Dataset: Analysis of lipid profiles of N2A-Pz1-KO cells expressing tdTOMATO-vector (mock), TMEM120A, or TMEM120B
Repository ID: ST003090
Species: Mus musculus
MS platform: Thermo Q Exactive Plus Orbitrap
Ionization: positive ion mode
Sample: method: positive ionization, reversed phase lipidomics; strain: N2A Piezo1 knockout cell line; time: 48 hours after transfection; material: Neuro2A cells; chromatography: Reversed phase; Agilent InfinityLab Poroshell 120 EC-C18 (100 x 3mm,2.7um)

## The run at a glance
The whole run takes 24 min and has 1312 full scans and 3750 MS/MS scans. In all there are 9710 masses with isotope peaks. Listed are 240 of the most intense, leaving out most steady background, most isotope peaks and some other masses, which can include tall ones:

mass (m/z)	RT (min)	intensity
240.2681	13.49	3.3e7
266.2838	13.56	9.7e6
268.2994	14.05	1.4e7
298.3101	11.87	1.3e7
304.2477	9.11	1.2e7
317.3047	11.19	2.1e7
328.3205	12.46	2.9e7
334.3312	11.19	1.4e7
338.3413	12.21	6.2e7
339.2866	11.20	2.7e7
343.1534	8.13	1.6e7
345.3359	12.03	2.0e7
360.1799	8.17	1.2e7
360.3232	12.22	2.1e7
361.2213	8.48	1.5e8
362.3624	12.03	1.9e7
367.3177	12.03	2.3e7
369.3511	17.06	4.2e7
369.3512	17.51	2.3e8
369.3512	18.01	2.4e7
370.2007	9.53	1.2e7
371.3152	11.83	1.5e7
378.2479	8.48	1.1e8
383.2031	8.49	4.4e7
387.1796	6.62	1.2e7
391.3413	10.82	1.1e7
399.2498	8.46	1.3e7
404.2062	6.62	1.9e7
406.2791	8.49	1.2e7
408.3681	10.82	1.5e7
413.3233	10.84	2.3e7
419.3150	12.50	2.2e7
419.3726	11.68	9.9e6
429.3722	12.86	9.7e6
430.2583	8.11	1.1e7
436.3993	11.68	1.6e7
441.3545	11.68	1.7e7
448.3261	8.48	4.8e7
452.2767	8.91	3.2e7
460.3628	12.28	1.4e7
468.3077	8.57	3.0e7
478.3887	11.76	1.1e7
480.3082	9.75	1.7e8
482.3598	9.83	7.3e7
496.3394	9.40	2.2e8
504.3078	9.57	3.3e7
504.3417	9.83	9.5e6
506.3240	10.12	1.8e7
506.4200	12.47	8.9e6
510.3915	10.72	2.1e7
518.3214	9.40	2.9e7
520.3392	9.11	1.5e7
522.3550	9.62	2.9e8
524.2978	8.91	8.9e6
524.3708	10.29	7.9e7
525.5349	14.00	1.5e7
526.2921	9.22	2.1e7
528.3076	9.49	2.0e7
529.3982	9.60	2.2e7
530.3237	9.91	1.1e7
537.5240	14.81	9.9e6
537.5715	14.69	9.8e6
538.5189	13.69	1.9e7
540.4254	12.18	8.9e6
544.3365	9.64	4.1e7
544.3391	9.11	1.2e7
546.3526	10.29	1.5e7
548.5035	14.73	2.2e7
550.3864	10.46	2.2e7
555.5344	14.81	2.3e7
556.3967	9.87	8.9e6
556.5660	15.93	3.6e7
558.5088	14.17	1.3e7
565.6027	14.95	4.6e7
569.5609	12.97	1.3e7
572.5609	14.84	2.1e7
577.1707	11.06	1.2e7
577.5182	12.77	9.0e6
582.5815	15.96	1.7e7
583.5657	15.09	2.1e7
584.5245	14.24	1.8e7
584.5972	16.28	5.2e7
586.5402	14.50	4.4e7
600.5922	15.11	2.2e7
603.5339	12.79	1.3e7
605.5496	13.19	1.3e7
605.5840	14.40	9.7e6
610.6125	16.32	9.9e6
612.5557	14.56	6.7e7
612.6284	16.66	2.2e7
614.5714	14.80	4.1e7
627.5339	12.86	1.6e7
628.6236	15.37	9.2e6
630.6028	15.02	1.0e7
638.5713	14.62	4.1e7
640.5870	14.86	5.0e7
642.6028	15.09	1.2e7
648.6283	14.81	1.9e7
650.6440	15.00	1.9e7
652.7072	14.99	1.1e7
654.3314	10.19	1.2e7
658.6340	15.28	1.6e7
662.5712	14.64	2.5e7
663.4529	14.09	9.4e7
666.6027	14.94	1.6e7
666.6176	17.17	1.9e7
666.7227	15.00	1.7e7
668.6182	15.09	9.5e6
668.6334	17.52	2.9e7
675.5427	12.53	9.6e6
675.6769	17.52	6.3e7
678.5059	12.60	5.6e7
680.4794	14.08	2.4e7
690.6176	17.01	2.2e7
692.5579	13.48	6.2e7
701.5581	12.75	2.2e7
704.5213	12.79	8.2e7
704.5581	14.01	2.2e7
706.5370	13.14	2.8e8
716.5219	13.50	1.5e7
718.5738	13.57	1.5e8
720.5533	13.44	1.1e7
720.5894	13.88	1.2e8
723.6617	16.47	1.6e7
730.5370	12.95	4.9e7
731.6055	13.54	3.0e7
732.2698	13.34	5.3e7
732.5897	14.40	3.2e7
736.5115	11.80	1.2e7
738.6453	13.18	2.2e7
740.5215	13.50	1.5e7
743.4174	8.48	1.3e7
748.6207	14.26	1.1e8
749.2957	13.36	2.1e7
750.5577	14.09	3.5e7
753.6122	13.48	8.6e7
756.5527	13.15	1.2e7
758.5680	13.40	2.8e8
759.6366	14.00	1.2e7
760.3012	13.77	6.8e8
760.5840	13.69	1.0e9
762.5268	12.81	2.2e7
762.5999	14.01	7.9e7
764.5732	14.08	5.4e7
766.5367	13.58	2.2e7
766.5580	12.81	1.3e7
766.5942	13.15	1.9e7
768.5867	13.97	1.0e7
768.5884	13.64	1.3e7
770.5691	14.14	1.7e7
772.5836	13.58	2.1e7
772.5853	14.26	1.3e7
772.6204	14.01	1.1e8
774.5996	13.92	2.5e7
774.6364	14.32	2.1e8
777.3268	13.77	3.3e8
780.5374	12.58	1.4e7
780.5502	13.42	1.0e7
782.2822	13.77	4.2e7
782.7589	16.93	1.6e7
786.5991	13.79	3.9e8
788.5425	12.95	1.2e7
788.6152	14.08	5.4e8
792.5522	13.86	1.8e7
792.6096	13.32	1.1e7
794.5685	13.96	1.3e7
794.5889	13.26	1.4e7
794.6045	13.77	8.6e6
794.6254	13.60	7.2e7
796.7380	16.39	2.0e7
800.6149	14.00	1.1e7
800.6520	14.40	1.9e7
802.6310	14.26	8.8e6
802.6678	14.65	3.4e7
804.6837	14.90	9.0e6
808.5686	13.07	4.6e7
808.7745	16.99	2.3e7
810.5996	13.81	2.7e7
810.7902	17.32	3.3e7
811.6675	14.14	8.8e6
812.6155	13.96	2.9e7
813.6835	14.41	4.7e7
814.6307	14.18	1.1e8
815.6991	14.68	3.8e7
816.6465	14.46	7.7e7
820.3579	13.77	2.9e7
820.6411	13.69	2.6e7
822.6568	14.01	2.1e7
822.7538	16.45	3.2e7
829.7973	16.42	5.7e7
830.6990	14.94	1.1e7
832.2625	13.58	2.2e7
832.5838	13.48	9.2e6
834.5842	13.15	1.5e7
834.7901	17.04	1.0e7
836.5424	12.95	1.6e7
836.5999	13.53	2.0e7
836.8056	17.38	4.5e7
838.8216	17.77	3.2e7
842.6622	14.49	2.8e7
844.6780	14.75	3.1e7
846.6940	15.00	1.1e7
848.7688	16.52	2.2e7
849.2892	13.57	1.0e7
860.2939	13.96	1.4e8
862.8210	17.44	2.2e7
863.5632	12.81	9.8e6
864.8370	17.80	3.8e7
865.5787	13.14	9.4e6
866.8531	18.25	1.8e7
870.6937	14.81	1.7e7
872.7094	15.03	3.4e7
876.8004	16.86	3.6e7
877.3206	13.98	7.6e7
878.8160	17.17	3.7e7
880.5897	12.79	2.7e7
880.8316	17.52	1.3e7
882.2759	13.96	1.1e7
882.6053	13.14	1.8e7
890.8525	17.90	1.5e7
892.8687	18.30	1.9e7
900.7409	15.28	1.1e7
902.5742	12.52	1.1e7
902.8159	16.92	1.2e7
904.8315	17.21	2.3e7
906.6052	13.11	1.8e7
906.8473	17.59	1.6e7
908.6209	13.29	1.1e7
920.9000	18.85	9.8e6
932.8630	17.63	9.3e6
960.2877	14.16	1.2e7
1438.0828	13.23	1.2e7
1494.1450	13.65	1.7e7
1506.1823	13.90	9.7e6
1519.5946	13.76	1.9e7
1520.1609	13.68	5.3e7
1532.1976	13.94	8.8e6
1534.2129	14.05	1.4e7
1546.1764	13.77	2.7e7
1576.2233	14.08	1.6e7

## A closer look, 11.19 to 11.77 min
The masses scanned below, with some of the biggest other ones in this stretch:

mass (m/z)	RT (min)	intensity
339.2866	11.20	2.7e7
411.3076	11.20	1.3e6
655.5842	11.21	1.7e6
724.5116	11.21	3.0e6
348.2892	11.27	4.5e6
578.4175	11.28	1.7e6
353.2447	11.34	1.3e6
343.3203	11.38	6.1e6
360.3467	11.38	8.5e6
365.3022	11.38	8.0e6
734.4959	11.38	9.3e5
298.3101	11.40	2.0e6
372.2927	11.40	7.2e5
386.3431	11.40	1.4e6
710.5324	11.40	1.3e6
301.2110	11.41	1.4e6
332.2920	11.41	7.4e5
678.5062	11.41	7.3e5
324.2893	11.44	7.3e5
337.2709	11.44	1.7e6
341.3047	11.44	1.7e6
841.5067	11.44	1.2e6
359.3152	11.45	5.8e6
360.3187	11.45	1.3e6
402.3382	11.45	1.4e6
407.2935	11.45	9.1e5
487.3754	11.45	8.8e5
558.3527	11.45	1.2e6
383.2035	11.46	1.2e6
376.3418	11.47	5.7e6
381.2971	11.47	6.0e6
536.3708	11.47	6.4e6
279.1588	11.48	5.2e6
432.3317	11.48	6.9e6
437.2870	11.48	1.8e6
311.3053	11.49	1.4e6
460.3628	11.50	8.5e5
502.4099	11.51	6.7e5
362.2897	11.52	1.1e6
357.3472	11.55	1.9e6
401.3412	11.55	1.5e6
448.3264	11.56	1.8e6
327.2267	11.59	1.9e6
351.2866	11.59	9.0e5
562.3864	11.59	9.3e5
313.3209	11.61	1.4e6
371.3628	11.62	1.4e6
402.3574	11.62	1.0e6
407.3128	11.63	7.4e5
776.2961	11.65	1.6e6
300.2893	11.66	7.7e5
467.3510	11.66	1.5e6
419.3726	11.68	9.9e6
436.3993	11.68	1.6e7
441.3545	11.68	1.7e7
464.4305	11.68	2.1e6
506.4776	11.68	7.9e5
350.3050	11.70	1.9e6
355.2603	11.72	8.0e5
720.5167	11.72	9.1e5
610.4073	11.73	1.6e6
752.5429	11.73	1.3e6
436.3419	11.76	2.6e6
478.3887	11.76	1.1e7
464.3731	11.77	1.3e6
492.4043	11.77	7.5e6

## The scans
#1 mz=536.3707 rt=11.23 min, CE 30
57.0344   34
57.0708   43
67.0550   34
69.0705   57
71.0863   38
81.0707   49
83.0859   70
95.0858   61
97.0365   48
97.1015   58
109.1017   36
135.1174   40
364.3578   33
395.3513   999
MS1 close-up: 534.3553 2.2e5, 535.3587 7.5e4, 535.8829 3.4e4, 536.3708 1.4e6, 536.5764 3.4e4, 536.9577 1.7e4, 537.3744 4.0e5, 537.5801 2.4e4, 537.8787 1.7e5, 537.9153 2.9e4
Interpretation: Level 3: LPE 22:1 | C27H54NO7P | [M+H]+.
Peaks:
  57.0708 C4H9+
  69.0705 C5H9+
  81.0707 C6H9+
  83.0859 C6H11+
  95.0858 C7H11+
  97.1015 C7H13+

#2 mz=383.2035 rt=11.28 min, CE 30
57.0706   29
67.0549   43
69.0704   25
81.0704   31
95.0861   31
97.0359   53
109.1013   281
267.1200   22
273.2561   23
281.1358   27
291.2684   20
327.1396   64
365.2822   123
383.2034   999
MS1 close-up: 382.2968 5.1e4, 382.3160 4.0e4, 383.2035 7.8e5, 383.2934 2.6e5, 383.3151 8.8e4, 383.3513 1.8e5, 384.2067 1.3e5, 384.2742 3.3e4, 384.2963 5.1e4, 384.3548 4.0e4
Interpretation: [M+Na]+ of C18H32O7, probably Tributyl citrate, CCCCOC(=O)CC(O)(CC(=O)OCCCC)C(=O)OCCCC. Another ion of the same compound would help confirm this.
Peaks:
  57.0706 C4H9+
  67.0549 C5H7+
  69.0704 C5H9+
  81.0704 C6H9+
  95.0861 C7H11+
  109.1013 C8H13+
  267.1200 C12H20NaO5+
  281.1358 C13H22NaO5+
  383.2034 C18H32NaO7+ precursor

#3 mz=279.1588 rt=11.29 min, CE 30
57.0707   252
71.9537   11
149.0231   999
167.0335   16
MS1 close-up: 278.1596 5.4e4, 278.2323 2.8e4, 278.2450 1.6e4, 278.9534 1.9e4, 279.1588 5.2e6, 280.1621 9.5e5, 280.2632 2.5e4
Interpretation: Ion C16H23O4+, likely [M+H]+ of C16H22O4; structure open. Likely class: Benzene and substituted derivatives.
Peaks:
  57.0707 C4H9+
  149.0231 C8H5O3+

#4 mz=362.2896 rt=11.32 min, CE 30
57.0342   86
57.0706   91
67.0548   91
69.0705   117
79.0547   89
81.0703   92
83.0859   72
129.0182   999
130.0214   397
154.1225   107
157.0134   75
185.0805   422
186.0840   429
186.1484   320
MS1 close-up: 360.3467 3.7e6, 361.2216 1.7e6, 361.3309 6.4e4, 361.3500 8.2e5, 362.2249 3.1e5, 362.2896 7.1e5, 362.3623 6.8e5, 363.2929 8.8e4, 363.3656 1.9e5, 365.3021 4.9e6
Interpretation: Ion formula probably C19H40NO5+. The call may need more than this one scan. The spectrum may be mixed.
Peaks:
  57.0342 C3H5O+
  57.0706 C4H9+
  67.0548 C5H7+
  69.0705 C5H9+
  79.0547 C6H7+
  81.0703 C6H9+
  83.0859 C6H11+
  129.0182 C5H5O4+
  154.1225 C9H16NO+
  185.0805 C9H13O4+
  186.1484 C10H20NO2+

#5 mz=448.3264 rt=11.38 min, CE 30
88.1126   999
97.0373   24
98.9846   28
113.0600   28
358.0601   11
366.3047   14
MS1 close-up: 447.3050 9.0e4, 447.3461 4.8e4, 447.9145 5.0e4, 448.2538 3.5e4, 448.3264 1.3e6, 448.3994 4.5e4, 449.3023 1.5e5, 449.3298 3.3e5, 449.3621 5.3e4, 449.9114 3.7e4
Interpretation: Formula candidates: C23H46NO7+, score 0.73. By mass alone: 88.1126 C5H14N+.

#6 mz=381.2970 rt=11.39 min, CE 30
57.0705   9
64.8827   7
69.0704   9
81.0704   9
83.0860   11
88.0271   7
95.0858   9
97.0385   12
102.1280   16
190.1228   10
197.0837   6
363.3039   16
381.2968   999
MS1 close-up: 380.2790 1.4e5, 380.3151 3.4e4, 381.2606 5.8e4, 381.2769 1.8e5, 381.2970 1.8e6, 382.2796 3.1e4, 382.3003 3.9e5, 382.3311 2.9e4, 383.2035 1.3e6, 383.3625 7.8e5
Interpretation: The ion is C21H42NaO4+. Another ion of the same compound would help confirm this.

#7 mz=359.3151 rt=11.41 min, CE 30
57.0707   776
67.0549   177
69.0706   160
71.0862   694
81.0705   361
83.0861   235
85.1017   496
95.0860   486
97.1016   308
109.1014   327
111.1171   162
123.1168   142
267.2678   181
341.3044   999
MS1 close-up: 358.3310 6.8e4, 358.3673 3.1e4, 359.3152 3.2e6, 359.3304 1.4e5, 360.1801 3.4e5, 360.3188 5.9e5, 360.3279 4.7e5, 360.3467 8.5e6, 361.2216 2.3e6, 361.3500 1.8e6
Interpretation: Comes out with scan 6, and together they fit one molecule, C21H42O4, as [M+Na]+ there and [M+H]+ here. Probably MG 18:0, C21H42O4, as [M+H]+.
Peaks:
  57.0707 C4H9+
  67.0549 C5H7+
  69.0706 C5H9+
  71.0862 C5H11+
  81.0705 C6H9+
  83.0861 C6H11+
  85.1017 C6H13+
  95.0860 C7H11+
  97.1016 C7H13+
  109.1014 C8H13+
  111.1171 C8H15+
  123.1168 C9H15+

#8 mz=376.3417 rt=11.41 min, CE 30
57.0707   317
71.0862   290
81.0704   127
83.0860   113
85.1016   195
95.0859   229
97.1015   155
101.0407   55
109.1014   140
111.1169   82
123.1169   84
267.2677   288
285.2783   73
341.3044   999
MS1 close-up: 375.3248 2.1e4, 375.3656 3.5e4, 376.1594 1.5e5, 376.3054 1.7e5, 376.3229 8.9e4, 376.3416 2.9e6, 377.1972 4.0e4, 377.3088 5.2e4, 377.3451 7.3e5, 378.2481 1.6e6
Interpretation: Appears at about the same time as scan 7, and together they fit one molecule, C21H42O4, as [M+H]+ there and [M+NH4]+ here. Tentatively the lipid MG 18:0 (C21H42O4, [M+NH4]+).
Peaks:
  57.0707 C4H9+
  71.0862 C5H11+
  81.0704 C6H9+
  83.0860 C6H11+
  85.1016 C6H13+
  95.0859 C7H11+
  97.1015 C7H13+
  109.1014 C8H13+
  111.1169 C8H15+
  123.1169 C9H15+

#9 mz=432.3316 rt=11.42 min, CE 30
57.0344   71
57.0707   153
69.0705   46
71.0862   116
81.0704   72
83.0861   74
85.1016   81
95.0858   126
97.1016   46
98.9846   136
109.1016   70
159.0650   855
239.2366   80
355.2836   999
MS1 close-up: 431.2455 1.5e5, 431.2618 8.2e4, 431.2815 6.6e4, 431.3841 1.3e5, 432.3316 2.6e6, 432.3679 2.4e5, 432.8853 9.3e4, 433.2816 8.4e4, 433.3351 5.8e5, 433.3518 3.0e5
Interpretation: The ion is C23H46NO6+. Likely class: Glycerolipids.
Peaks:
  57.0344 C3H5O+
  57.0707 C4H9+
  69.0705 C5H9+
  71.0862 C5H11+
  81.0704 C6H9+
  83.0861 C6H11+
  85.1016 C6H13+
  95.0858 C7H11+
  97.1016 C7H13+
  109.1016 C8H13+
  159.0650 C7H11O4+
  239.2366 C16H31O+

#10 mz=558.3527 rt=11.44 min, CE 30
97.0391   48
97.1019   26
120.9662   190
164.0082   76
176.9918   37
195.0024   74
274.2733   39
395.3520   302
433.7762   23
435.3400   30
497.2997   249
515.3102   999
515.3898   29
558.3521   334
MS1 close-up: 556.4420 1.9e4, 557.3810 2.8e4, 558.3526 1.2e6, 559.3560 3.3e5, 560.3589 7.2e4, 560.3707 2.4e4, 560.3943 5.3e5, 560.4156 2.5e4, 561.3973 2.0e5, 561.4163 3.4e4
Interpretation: This mass peaks at the same time as that of scan 1, and together they fit one molecule, C27H54NO7P, as [M+H]+ there and [M+Na]+ here. So this ion is probably C27H54NNaO7P+.

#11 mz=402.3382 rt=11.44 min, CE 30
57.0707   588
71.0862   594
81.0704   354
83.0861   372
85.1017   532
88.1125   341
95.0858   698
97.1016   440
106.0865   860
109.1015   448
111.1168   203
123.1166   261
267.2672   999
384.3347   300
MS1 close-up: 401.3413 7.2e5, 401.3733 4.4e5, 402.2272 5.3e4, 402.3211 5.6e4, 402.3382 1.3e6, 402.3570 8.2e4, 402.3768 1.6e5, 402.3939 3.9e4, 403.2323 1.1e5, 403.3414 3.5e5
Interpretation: By mass alone: 111.1168 C8H15+, 109.1015 C8H13+, 106.0865 C4H12NO2+, 97.1016 C7H13+, 95.0858 C7H11+, 88.1125 C5H14N+, 85.1017 C6H13+, 83.0861 C6H11+, 81.0704 C6H9+.

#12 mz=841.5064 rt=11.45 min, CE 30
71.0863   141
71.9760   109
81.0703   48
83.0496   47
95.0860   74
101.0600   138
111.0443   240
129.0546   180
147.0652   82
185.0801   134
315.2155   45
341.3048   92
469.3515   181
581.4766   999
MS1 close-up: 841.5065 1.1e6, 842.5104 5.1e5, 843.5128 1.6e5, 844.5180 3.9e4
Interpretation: By mass alone: 129.0546 C6H9O3+, 111.0443 C6H7O2+, 101.0600 C5H9O2+, 95.0860 C7H11+.

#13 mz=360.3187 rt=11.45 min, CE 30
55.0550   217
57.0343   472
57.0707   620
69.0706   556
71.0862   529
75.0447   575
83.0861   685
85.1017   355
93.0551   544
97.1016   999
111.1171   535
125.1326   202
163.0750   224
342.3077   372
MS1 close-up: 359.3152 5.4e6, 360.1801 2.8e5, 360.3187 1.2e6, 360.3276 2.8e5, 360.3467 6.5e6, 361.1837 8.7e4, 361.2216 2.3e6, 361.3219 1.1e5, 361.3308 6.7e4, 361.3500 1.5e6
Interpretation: Tentatively the lipid MG 18:0 (C21H42O4, [M+H]+). What was isolated is the M+1 isotope of that ion. The spectrum may be mixed.

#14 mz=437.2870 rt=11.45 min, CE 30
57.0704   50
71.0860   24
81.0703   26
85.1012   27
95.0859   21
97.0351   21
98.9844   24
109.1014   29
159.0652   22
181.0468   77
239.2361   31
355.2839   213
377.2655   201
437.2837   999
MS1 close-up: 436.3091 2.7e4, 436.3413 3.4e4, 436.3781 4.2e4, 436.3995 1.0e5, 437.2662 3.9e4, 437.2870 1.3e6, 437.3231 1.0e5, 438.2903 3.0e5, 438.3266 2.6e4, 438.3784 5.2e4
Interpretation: By mass alone: 109.1014 C8H13+, 95.0859 C7H11+, 85.1012 C6H13+, 81.0703 C6H9+, 71.0860 C5H11+, 57.0704 C4H9+.

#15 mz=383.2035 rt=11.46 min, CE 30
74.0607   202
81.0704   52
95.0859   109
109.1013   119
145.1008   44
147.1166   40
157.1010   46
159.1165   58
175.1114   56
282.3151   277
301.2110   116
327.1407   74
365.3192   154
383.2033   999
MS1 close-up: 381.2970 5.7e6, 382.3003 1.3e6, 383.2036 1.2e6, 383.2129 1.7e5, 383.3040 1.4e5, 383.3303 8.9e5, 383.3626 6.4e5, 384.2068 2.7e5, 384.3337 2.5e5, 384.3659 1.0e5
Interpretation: Ion formula probably C18H32NaO7+. Another ion of the same compound would help confirm this. The spectrum may be mixed.
Peaks:
  81.0704 C6H9+
  95.0859 C7H11+
  109.1013 C8H13+
  145.1008 C11H13+
  147.1166 C11H15+
  157.1010 C12H13+
  159.1165 C12H15+
  175.1114 C12H15O+
  383.2033 C18H32NaO7+ precursor

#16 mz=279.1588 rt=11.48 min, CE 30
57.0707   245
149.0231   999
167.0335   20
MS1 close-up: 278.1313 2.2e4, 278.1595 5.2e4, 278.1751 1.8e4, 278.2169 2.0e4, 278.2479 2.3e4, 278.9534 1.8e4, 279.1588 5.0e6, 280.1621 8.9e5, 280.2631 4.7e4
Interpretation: Ion C16H23O4+, likely [M+H]+ of C16H22O4; structure open. Likely class: Benzene and substituted derivatives.
Peaks:
  57.0707 C4H9+
  149.0231 C8H5O3+

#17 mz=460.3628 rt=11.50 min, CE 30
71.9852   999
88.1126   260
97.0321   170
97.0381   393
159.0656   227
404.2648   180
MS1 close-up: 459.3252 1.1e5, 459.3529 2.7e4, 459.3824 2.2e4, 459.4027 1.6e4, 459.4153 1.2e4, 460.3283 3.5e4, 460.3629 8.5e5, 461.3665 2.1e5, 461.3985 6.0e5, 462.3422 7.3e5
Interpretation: By mass alone: 159.0656 C7H11O4+, 88.1126 C5H14N+.

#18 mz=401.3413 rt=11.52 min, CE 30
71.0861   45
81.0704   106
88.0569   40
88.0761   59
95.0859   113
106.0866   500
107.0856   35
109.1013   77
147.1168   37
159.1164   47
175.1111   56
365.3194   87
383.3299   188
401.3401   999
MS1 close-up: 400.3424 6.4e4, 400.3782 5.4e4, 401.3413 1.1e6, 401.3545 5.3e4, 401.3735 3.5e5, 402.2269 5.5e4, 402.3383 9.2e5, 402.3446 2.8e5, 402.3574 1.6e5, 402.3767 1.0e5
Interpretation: Ion C27H45O2+, likely [M+H]+ of C27H44O2; structure open.

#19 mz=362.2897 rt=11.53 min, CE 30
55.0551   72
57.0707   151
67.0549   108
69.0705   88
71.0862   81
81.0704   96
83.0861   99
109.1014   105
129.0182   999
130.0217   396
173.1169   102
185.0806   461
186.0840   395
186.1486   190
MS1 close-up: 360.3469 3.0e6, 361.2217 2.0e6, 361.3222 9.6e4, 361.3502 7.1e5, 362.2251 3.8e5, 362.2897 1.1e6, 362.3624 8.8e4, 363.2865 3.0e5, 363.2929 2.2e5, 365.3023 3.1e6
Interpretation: Ion formula probably C19H40NO5+. The call may need more than this one scan.
Peaks:
  55.0551 C4H7+
  57.0707 C4H9+
  67.0549 C5H7+
  69.0705 C5H9+
  71.0862 C5H11+
  81.0704 C6H9+
  83.0861 C6H11+
  109.1014 C8H13+
  129.0182 C5H5O4+
  173.1169 C9H17O3+
  185.0806 C9H13O4+
  186.1486 C10H20NO2+

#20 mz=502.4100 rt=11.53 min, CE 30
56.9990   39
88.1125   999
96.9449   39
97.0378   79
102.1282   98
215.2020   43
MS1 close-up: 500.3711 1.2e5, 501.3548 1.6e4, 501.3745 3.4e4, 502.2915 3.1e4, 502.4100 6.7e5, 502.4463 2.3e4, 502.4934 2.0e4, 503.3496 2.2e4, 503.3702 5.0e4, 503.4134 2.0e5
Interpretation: Formula candidates: C28H56NO6+, score 0.67. Under C28H56NO6+: assigned ions: 215.2020 C13H27O2+, 102.1282 C6H16N+, 88.1125 C5H14N+.

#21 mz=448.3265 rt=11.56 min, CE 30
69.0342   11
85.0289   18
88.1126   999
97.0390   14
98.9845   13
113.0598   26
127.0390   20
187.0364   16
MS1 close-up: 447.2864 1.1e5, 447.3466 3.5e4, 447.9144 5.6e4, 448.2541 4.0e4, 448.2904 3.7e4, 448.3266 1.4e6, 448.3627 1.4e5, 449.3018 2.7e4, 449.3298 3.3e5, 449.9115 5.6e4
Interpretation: The ion is best explained as C23H46NO7+.

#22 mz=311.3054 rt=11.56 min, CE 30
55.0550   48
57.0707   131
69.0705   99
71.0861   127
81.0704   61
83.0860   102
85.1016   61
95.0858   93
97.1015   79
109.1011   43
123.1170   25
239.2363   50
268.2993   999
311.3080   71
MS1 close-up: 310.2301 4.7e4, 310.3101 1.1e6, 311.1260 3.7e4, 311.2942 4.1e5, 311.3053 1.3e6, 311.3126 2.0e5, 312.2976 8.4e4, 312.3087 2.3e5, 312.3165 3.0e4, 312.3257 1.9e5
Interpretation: The ion is C19H39N2O+.

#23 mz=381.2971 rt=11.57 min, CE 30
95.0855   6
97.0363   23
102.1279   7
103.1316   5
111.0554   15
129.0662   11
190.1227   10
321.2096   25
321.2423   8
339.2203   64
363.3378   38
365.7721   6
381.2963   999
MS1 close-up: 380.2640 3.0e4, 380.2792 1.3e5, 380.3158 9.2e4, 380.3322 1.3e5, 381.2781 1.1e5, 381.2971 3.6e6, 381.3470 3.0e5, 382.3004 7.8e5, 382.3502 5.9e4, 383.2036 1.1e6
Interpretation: Appears at about the same time as scan 7, and together they fit one molecule, C21H42O4, as [M+H]+ there and [M+Na]+ here. So this ion is probably C21H42NaO4+.

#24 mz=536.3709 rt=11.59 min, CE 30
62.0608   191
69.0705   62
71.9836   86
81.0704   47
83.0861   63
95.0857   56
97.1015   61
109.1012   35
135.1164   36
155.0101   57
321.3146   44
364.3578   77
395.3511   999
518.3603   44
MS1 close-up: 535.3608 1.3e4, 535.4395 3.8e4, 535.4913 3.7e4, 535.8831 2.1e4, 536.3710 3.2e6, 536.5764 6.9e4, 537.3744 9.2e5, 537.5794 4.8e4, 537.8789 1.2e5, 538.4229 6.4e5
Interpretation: Fragments are those of a lysophosphatidylethanolamine. Mass fits LPE 22:1, C27H54NO7P, as [M+H]+.
Peaks:
  62.0608 C2H8NO+
  69.0705 C5H9+
  81.0704 C6H9+
  83.0861 C6H11+
  95.0857 C7H11+
  97.1015 C7H13+
  155.0101 C3H8O5P+
  364.3578 C24H46NO+
  518.3603 C27H53NO6P+ (H2O lost)

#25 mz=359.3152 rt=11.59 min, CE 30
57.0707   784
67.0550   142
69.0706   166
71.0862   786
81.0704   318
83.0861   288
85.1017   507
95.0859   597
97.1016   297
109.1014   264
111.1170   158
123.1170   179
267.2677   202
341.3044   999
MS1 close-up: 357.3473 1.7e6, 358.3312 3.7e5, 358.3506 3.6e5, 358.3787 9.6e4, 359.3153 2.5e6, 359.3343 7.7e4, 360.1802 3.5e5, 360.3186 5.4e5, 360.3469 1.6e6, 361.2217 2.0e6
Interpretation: Elutes with scan 6, and the two masses fit one molecule, C21H42O4, as [M+Na]+ there and [M+H]+ here. Probably MG 18:0, C21H42O4, as [M+H]+.
Peaks:
  57.0707 C4H9+
  67.0550 C5H7+
  69.0706 C5H9+
  71.0862 C5H11+
  81.0704 C6H9+
  83.0861 C6H11+
  85.1017 C6H13+
  95.0859 C7H11+
  97.1016 C7H13+
  109.1014 C8H13+
  111.1170 C8H15+
  123.1170 C9H15+

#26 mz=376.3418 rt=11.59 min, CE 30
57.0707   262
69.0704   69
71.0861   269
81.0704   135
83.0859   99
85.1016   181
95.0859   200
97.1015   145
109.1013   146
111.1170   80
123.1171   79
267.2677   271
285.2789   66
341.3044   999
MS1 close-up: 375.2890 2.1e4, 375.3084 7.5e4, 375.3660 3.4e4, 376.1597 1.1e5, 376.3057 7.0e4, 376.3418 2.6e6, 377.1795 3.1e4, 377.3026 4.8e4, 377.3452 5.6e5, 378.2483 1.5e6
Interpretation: Elutes with scan 7, and together they fit one molecule, C21H42O4, as [M+H]+ there and [M+NH4]+ here. Tentatively the lipid MG 18:0 (C21H42O4, [M+NH4]+).
Peaks:
  57.0707 C4H9+
  69.0704 C5H9+
  71.0861 C5H11+
  81.0704 C6H9+
  83.0859 C6H11+
  85.1016 C6H13+
  95.0859 C7H11+
  97.1015 C7H13+
  109.1013 C8H13+
  111.1170 C8H15+
  123.1171 C9H15+
  285.2789 C18H37O2+ (C3H9NO2 lost)

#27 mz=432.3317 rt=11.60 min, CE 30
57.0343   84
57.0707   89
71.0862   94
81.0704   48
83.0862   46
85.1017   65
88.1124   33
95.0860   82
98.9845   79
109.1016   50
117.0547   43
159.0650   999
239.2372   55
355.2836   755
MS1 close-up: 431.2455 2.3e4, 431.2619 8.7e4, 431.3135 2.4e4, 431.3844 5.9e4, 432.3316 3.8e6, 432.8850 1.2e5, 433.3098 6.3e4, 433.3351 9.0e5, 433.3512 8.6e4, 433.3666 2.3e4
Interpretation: Ion formula probably C23H46NO6+.
Peaks:
  57.0343 C3H5O+
  57.0707 C4H9+
  71.0862 C5H11+
  81.0704 C6H9+
  83.0862 C6H11+
  85.1017 C6H13+
  95.0860 C7H11+
  109.1016 C8H13+
  117.0547 C5H9O3+
  159.0650 C7H11O4+
  239.2372 C16H31O+

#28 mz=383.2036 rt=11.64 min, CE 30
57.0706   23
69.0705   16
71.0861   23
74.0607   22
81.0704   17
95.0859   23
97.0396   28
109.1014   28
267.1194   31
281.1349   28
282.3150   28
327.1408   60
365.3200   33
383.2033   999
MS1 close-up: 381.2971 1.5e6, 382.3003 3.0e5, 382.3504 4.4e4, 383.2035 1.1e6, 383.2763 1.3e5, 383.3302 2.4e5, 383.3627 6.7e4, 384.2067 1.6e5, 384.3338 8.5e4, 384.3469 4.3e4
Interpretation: Ion formula probably C18H32NaO7+. Another ion of the same compound would help confirm this.

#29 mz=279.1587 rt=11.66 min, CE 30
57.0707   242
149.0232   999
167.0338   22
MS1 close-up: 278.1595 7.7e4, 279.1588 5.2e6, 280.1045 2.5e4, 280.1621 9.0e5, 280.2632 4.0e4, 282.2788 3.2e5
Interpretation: Ion C16H23O4+, likely [M+H]+ of C16H22O4; structure open. Likely class: Benzene and substituted derivatives.
Peaks:
  57.0707 C4H9+
  149.0232 C8H5O3+

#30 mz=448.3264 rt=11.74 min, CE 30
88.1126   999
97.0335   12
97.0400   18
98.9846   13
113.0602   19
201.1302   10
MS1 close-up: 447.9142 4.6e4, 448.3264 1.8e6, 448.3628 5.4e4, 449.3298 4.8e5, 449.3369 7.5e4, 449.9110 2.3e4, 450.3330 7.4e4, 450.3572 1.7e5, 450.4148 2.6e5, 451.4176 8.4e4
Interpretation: Formula candidates: C23H46NO7+, score 0.83. By mass alone: 88.1126 C5H14N+.

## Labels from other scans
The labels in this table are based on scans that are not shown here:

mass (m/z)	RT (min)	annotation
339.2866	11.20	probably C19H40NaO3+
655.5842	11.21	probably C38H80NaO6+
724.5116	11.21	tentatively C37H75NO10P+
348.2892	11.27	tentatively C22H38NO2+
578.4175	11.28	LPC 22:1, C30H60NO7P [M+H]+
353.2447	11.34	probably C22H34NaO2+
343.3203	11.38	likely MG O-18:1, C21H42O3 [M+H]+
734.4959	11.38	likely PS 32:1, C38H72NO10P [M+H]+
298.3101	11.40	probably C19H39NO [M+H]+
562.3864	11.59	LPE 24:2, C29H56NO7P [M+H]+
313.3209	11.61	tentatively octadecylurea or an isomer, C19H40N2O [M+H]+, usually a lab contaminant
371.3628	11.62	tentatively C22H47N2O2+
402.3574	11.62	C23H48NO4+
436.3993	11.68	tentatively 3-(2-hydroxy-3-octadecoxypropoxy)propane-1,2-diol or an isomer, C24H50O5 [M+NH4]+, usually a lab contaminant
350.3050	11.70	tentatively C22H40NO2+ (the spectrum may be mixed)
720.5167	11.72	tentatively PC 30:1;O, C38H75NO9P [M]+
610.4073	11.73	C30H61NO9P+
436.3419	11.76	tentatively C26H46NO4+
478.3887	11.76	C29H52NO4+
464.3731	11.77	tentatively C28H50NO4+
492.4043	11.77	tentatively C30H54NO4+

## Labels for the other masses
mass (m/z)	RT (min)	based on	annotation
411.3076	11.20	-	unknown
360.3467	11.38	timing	probably [M+NH4]+ of the molecule that gives 343.3203 (likely MG O-18:1)
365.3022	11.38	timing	probably [M+Na]+ of the molecule that gives 343.3203 (likely MG O-18:1)
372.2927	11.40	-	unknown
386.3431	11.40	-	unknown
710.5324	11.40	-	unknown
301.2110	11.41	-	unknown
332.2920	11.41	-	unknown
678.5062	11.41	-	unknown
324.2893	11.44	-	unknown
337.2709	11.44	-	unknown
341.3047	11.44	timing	probably [M+H-H2O]+ of the molecule that gives 359.3152 (likely MG 18:0)
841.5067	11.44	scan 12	unknown
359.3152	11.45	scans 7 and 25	likely MG 18:0, C21H42O4 [M+H]+
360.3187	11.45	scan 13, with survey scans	probably an isotope peak of 359.3152
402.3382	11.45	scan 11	unknown
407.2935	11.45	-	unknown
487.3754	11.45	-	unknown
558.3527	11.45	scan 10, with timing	probably [M+Na]+ of the molecule that gives 536.3708 (LPE 22:1)
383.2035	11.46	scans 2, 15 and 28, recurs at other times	likely Tributyl citrate, C18H32O7 [M+Na]+, usually a lab contaminant (perhaps background, or a peak's tail)
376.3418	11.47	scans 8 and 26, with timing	probably [M+NH4]+ of the molecule that gives 359.3152 (likely MG 18:0)
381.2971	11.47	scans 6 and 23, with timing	probably [M+Na]+ of the molecule that gives 359.3152 (likely MG 18:0)
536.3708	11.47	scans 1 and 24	LPE 22:1, C27H54NO7P [M+H]+
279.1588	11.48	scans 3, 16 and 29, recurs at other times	probably C16H22O4 [M+H]+ (perhaps background, or a peak's tail)
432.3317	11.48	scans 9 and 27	C23H46NO6+
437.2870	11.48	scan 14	unknown
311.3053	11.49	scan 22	probably C19H39N2O+
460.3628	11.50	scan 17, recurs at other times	unknown (perhaps background, or a peak's tail)
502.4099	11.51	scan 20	unknown
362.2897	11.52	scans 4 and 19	tentatively C19H40NO5+ (the spectrum may be mixed)
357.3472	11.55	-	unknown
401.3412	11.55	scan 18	probably C27H44O2 [M+H]+
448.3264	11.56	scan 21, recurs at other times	C23H46NO7+ (perhaps background, or a peak's tail)
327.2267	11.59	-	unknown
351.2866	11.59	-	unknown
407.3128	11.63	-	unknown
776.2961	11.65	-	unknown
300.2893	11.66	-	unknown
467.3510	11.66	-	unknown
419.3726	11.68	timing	probably [M+H]+ of the molecule that gives 436.3993 (C24H50O5), usually a lab contaminant
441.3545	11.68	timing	probably [M+Na]+ of the molecule that gives 436.3993 (C24H50O5), usually a lab contaminant
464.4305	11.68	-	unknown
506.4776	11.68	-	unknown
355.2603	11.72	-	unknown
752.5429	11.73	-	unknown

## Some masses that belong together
- At 11.38 min, 3 masses probably come from one molecule, likely MG O-18:1 (C21H42O3): 343.3203 [M+H]+, 365.3022 [M+Na]+ and 360.3467 [M+NH4]+.
- At 11.45 min, 4 masses probably come from one molecule, likely MG 18:0 (C21H42O4): 359.3152 [M+H]+, 381.2971 [M+Na]+, 376.3418 [M+NH4]+ and 341.3047 [M+H-H2O]+.
- At 11.47 min, 2 masses probably come from one molecule, LPE 22:1 (C27H54NO7P): 536.3708 [M+H]+ and 558.3527 [M+Na]+.
- At 11.68 min, 3 masses probably come from one molecule, tentatively 3-(2-hydroxy-3-octadecoxypropoxy)propane-1,2-diol or an isomer (C24H50O5), usually a lab contaminant: 436.3993 [M+NH4]+, 419.3726 [M+H]+ and 441.3545 [M+Na]+.